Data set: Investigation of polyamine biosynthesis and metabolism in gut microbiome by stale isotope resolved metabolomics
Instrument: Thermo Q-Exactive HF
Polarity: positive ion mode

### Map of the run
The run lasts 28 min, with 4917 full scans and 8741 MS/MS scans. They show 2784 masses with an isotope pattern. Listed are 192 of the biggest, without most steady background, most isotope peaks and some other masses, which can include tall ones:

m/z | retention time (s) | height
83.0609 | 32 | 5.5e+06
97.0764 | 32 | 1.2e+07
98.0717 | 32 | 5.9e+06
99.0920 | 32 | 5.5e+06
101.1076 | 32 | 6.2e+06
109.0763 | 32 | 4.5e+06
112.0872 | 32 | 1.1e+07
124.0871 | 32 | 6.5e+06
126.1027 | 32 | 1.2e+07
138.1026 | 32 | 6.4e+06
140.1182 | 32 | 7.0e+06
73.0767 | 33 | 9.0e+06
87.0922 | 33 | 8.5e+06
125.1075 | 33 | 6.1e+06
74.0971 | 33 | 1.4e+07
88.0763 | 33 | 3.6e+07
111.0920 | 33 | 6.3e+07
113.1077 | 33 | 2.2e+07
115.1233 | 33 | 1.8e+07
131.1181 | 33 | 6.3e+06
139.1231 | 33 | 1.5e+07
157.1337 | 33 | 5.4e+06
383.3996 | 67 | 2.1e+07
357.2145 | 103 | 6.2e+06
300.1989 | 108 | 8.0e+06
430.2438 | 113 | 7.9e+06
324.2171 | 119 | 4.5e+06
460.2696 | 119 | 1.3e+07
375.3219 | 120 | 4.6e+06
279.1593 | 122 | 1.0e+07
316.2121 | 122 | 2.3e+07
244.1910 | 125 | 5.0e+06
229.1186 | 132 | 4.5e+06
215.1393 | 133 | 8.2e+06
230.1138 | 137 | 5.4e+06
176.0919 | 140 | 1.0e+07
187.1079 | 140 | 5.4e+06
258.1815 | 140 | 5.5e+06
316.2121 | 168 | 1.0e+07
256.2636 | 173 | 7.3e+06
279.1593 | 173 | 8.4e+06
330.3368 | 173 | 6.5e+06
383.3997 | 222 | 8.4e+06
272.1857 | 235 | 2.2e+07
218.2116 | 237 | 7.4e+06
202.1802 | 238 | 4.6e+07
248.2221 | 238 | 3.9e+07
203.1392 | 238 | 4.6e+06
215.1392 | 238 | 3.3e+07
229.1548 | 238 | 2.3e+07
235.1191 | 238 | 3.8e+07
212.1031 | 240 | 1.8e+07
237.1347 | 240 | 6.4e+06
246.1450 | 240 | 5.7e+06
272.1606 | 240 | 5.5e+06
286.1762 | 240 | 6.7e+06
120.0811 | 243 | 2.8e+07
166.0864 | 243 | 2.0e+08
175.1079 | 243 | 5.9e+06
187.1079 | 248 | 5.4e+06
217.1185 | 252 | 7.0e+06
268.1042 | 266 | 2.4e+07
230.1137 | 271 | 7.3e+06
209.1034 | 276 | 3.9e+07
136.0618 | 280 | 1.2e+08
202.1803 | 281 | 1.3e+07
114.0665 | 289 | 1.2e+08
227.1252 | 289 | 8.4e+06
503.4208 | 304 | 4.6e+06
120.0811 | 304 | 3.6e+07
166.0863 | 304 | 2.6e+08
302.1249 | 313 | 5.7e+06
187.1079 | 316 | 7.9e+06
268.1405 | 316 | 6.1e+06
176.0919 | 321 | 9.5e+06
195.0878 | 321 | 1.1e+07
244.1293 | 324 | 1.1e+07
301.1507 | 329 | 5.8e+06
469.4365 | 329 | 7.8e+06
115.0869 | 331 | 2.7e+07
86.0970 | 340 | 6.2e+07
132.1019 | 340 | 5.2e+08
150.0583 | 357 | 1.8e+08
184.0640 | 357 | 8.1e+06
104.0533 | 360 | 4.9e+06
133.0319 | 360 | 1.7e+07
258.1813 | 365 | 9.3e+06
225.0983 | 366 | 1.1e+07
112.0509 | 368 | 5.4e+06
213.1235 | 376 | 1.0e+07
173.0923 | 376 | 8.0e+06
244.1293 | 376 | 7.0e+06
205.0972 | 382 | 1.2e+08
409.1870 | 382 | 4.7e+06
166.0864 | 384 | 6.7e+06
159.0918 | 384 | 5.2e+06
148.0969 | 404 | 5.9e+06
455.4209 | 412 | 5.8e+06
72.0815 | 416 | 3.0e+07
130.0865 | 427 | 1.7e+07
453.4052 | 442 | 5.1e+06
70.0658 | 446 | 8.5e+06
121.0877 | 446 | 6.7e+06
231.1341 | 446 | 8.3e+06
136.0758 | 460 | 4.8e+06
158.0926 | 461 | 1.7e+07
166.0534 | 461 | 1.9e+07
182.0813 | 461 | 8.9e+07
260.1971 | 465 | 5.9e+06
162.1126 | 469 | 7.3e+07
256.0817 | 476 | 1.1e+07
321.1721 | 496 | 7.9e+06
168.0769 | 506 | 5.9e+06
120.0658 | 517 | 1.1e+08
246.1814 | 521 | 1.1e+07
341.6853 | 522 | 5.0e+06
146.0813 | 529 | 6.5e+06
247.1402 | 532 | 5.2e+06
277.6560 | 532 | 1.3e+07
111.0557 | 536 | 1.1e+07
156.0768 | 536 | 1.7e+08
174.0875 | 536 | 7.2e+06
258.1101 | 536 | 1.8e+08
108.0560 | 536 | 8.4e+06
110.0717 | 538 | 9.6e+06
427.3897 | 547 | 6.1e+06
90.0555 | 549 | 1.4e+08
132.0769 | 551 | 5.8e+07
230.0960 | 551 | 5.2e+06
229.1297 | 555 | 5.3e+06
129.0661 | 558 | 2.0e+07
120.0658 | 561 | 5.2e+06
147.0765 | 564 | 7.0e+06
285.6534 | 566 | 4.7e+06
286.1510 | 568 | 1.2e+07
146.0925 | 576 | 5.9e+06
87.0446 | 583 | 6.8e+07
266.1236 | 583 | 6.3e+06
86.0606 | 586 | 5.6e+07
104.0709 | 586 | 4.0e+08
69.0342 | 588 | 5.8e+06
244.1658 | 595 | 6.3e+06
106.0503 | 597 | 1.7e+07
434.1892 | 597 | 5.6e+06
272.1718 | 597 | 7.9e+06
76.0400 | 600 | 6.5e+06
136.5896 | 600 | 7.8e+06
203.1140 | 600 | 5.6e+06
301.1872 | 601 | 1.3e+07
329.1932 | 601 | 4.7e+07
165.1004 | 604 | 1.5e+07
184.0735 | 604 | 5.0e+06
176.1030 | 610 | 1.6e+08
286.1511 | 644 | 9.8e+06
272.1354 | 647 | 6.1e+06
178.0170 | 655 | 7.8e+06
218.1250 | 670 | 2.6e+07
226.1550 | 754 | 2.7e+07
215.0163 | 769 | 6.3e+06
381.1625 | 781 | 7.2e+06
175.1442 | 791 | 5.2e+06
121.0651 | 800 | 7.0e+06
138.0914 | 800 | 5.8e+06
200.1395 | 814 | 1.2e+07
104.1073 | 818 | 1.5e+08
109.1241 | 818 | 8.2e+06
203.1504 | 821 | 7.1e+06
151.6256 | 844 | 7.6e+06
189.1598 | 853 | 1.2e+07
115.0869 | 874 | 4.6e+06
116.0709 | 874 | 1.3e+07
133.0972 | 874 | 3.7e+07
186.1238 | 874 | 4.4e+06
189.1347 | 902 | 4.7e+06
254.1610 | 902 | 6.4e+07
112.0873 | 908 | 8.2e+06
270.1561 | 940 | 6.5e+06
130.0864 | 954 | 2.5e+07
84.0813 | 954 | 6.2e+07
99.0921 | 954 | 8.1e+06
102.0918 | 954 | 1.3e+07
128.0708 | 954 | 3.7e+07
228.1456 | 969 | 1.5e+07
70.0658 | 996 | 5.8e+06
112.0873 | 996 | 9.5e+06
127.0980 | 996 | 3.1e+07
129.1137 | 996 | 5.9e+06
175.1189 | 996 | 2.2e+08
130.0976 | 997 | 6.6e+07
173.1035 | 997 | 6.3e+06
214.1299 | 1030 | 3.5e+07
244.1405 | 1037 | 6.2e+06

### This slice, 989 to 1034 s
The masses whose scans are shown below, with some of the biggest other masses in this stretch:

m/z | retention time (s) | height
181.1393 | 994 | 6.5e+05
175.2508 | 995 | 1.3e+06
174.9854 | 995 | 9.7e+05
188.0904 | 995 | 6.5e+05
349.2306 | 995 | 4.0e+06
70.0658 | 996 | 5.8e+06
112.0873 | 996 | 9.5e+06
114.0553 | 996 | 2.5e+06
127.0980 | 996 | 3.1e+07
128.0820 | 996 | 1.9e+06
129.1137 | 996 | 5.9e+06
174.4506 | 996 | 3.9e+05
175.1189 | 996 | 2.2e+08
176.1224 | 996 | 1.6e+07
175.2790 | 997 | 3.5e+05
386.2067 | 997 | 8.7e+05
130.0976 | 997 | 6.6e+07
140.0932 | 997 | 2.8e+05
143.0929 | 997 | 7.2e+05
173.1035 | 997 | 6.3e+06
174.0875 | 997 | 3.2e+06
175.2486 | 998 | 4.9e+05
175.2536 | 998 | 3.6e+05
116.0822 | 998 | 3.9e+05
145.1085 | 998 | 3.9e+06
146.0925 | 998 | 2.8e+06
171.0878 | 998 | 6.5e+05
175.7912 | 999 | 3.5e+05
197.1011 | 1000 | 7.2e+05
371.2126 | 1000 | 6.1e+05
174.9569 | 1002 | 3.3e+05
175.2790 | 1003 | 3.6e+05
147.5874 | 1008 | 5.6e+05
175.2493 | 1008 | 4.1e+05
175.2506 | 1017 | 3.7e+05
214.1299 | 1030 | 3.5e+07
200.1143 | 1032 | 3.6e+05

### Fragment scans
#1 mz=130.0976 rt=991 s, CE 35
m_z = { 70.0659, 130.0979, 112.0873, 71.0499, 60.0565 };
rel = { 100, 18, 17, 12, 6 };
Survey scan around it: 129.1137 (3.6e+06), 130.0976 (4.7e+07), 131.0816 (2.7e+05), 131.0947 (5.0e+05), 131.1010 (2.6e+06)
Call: Composition C5H12N3O+; not identified further. (p = 1.00)

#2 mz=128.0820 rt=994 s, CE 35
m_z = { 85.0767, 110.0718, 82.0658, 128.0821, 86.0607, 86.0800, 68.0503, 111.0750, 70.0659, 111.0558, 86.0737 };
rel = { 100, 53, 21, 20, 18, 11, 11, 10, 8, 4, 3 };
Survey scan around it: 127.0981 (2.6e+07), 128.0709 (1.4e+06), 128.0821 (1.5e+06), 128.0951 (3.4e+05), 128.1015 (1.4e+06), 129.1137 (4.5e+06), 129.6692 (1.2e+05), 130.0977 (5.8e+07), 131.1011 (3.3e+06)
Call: Precursor loses H2O to 110.0718, HNCO to 85.0767. Fragments: 111.0558 C5H7N2O+, 110.0718 C5H8N3+, 86.0607 C4H8NO+, 85.0767 C4H9N2+, 70.0659 C4H8N+, 68.0503 C4H6N+. C5H10N3O+; most likely C5H9N3O as [M+H]+. No structure assigned. (p = 0.75) The spectrum may be mixed.
Possible structures for C5H9N3O [M+H]+ (probability):
2-amino-6-methyl-1,4-dihydropyrimidin-4-ol, CC1=CC(O)N=C(N)N1 0.07
3,3a,4,5,6,6a-hexahydro-1H-pyrrolo[2,3-d]imidazol-2-one, O=C1NC2CCNC2N1 0.03
something else 0.90

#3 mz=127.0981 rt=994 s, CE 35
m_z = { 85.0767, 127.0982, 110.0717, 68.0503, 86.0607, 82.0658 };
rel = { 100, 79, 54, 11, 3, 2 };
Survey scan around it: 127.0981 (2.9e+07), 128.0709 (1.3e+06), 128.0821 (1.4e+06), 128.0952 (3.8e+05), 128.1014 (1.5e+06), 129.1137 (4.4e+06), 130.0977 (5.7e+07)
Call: Composition C5H11N4+; not identified further. (p = 1.00)

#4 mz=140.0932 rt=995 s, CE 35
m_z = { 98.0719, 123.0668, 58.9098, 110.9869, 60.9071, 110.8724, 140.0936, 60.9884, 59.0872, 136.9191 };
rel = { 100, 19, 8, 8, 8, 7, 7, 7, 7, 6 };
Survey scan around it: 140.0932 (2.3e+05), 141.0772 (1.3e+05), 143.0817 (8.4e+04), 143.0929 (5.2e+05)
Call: Precursor loses NH3 to 123.0668. Assigned product ions: 123.0668 C5H7N4+, 98.0719 C4H8N3+. C5H10N5+; most likely C5H9N5 as [M+H]+. No structure assigned. (p = 0.89).
Possible structures for C5H9N5 [M+H]+ (probability):
5-amino-4-methylpyrazole-1-carboximidamide, Cc1cnn(C(=N)N)c1N 0.22
2-amino-3-methylimidazole-4-carboximidamide, Cn1c(C(=N)N)cnc1N 0.03
something else 0.75

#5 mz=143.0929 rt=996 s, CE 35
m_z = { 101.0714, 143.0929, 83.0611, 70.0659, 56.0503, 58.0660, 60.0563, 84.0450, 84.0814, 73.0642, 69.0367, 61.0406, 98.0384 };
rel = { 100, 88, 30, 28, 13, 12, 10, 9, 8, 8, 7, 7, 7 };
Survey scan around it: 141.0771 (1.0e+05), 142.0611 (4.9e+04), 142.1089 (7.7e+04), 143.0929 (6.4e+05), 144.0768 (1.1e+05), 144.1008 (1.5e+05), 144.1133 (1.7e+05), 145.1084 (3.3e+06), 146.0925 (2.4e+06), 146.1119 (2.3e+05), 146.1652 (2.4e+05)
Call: Composition C5H11N4O+; not identified further. (p = 0.99)

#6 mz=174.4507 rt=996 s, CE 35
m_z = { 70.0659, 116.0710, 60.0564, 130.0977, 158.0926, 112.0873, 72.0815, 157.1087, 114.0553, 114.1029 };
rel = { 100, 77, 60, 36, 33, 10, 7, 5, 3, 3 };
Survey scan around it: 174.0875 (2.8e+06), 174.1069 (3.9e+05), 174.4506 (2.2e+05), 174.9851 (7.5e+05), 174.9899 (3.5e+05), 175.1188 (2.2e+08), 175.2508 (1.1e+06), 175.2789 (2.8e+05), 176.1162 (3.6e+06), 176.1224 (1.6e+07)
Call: No formula scored well. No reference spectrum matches. The spectrum may be mixed.

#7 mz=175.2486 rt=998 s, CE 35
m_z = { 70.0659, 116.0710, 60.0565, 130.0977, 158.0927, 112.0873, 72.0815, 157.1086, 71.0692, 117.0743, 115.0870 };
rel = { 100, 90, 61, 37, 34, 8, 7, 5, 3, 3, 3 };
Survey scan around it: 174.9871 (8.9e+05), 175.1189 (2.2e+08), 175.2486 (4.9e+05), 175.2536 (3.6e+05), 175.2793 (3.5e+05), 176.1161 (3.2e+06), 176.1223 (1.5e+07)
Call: No formula scored well. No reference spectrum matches. The spectrum may be mixed.

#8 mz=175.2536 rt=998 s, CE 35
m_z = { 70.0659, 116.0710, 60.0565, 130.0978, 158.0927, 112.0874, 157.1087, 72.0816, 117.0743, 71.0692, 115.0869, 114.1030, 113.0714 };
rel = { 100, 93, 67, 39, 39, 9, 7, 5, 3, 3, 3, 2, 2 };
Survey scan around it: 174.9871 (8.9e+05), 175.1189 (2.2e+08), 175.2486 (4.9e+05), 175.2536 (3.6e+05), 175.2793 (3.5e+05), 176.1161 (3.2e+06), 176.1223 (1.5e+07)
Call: No formula scored well. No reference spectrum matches. The spectrum may be mixed.

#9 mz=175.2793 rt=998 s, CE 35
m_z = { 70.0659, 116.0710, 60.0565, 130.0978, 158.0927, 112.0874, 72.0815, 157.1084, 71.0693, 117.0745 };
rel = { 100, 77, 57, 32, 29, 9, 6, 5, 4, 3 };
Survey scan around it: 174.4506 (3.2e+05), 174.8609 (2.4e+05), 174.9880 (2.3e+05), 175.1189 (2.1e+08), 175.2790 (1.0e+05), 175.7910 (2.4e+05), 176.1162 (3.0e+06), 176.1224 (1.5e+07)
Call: No formula scored well. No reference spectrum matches. The spectrum may be mixed.

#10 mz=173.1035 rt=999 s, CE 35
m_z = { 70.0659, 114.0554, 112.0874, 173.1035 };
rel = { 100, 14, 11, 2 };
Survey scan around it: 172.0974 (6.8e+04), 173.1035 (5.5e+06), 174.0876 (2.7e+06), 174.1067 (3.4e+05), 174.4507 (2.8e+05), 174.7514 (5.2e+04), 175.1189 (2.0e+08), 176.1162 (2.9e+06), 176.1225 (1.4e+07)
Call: Peaks explained: 114.0554 C5H8NO2+, 112.0874 C5H10N3+, 70.0659 C4H8N+. C6H13N4O2+; most likely C6H12N4O2 as [M+H]+. No structure assigned. (p = 0.83)

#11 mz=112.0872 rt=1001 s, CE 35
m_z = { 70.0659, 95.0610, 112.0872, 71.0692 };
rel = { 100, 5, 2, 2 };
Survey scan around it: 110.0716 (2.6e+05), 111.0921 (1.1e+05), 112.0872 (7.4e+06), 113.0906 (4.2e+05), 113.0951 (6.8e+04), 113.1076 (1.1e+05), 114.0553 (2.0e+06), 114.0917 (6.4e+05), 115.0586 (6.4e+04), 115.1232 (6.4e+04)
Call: Comes out with scan 10, which has this ion among its fragments, so it may be a piece formed before the scan. From this scan alone: Assigned product ions: 95.0610 C5H7N2+, 70.0659 C4H8N+. Composition C5H10N3+; not identified further. (p = 1.00).
Possible structures for C5H9N3 [M+H]+ (probability):
2,5-dihydropyrrole-1-carboximidamide, N=C(N)N1CC=CC1 0.21
pyrrolidin-2-ylcyanamide, N#CNC1CCCN1 0.21
something else 0.58

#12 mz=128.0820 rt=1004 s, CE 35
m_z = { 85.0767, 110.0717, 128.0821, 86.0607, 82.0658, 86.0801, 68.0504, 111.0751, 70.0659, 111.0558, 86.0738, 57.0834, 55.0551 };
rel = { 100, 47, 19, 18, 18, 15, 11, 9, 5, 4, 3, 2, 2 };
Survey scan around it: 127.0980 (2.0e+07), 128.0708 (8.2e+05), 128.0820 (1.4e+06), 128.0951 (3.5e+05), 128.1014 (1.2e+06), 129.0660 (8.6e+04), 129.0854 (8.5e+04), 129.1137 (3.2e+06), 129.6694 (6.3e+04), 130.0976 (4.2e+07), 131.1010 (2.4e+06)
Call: Precursor loses H2O to 110.0717, HNCO to 85.0767. C5H10N3O+; most likely C5H9N3O as [M+H]+. No structure assigned. (p = 0.75) The spectrum may be mixed.
Possible structures for C5H9N3O [M+H]+ (probability):
2-amino-6-methyl-1,4-dihydropyrimidin-4-ol, CC1=CC(O)N=C(N)N1 0.07
3,3a,4,5,6,6a-hexahydro-1H-pyrrolo[2,3-d]imidazol-2-one, O=C1NC2CCNC2N1 0.03
something else 0.90

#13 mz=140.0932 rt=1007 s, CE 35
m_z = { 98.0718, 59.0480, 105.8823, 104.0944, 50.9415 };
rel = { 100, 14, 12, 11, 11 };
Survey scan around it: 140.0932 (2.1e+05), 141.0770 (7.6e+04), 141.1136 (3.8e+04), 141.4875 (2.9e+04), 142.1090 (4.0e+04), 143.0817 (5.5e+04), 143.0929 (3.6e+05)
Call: C5H10N5+; most likely C5H9N5 as [M+H]+. No structure assigned. (p = 0.86).
Possible structures for C5H9N5 [M+H]+ (probability):
5-amino-4-methylpyrazole-1-carboximidamide, Cc1cnn(C(=N)N)c1N 0.06
(1-methyl-5,6-dihydro-2H-1,2,4-triazin-3-yl)cyanamide, CN1CCN=C(NC#N)N1 0.03
1-(2-cyanopropan-2-ylimino)guanidine, CC(C)(C#N)N=NC(=N)N 0.03
something else 0.88

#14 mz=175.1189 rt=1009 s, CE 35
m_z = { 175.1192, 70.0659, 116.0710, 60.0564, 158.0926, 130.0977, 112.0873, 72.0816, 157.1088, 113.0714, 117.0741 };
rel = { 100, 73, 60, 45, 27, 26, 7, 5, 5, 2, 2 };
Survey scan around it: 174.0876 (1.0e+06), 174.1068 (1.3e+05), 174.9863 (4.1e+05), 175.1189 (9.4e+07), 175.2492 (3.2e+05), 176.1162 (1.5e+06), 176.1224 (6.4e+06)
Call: Neutral formula C6H14N4O2 ([M+H]+); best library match Arginine, SMILES N=C(N)NCCCC(N)C(=O)O. Stereochemistry is not determined.

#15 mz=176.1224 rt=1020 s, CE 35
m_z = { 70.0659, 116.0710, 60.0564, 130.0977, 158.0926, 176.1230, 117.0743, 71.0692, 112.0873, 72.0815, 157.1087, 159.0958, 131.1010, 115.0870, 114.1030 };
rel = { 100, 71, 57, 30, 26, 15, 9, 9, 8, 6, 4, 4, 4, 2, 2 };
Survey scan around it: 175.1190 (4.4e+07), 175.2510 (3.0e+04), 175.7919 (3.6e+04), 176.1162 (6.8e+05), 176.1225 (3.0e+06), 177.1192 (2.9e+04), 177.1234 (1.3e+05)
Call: [M+H]+ of C6H14N4O2; best candidate, uncertain: Arginine, NC(N)=NCCCC(N)C(=O)O. What was isolated is the M+1 isotope of that ion. (p = 0.65)

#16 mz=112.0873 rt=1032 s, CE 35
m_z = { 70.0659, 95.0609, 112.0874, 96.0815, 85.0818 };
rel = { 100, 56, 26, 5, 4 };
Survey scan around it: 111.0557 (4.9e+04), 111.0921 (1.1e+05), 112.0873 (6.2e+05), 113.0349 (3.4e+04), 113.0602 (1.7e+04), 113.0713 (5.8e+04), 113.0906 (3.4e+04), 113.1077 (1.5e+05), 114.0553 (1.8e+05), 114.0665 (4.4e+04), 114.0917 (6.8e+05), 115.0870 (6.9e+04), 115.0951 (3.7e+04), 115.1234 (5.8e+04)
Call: This mass peaks at the same time as that of scan 10, whose fragments include this mass, so it may be a piece broken off in the ion source. From this scan alone: Precursor loses NH3 to 95.0609. C5H10N3+; most likely C5H9N3 as [M+H]+. No structure assigned. (p = 0.72)

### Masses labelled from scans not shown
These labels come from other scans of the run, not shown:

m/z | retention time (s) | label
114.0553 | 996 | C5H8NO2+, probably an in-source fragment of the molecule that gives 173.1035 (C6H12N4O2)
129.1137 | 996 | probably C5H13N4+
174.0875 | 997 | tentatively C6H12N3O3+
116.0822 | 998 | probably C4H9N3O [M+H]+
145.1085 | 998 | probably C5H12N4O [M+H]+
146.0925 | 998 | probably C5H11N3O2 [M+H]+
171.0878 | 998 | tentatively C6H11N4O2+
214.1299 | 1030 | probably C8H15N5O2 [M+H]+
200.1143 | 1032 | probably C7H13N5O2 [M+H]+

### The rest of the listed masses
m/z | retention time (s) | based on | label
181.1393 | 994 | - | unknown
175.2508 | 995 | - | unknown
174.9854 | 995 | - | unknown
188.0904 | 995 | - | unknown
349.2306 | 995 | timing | probably [2M+H]+ of the molecule that gives 175.1189 (putatively Arginine)
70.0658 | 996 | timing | probably an in-source fragment of the molecule that gives 175.1189 (putatively Arginine)
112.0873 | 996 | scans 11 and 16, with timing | C5H10N3+, probably an in-source fragment of the molecule that gives 173.1035 (C6H12N4O2)
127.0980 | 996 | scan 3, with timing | probably [M+H-H2O]+ of the molecule that gives 145.1085 (C5H12N4O)
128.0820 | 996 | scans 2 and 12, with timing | probably [M+H-NH3]+ of the molecule that gives 145.1085 (C5H12N4O)
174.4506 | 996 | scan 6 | unknown
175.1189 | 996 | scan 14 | putatively Arginine, C6H14N4O2 [M+H]+
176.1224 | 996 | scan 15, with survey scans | probably an isotope peak of 175.1189
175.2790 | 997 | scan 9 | unknown
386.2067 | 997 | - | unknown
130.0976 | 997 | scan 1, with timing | C5H12N3O+, probably an in-source fragment of the molecule that gives 175.1189 (putatively Arginine)
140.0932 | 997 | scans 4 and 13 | probably C5H9N5 [M+H]+
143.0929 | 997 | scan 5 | C5H11N4O+
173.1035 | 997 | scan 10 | probably C6H12N4O2 [M+H]+
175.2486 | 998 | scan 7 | unknown
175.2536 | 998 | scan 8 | unknown
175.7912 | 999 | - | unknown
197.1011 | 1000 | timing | probably [M+Na]+ of the molecule that gives 175.1189 (putatively Arginine)
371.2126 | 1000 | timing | probably [2M+Na]+ of the molecule that gives 175.1189 (putatively Arginine)
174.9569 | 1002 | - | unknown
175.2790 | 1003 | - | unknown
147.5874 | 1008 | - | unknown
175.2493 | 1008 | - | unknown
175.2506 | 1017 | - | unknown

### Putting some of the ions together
- At 996 s, 6 masses probably come from one molecule, putatively Arginine (C6H14N4O2): 175.1189 [M+H]+, 197.1011 [M+Na]+, 349.2306 [2M+H]+, 371.2126 [2M+Na]+, 70.0658 fragment and 130.0976 fragment.
- At 997 s, 3 masses probably come from one molecule, C6H12N4O2: 173.1035 [M+H]+, 112.0873 fragment and 114.0553 fragment.
- At 998 s, 3 masses probably come from one molecule, C5H12N4O: 145.1085 [M+H]+, 127.0980 [M+H-H2O]+ and 128.0820 [M+H-NH3]+.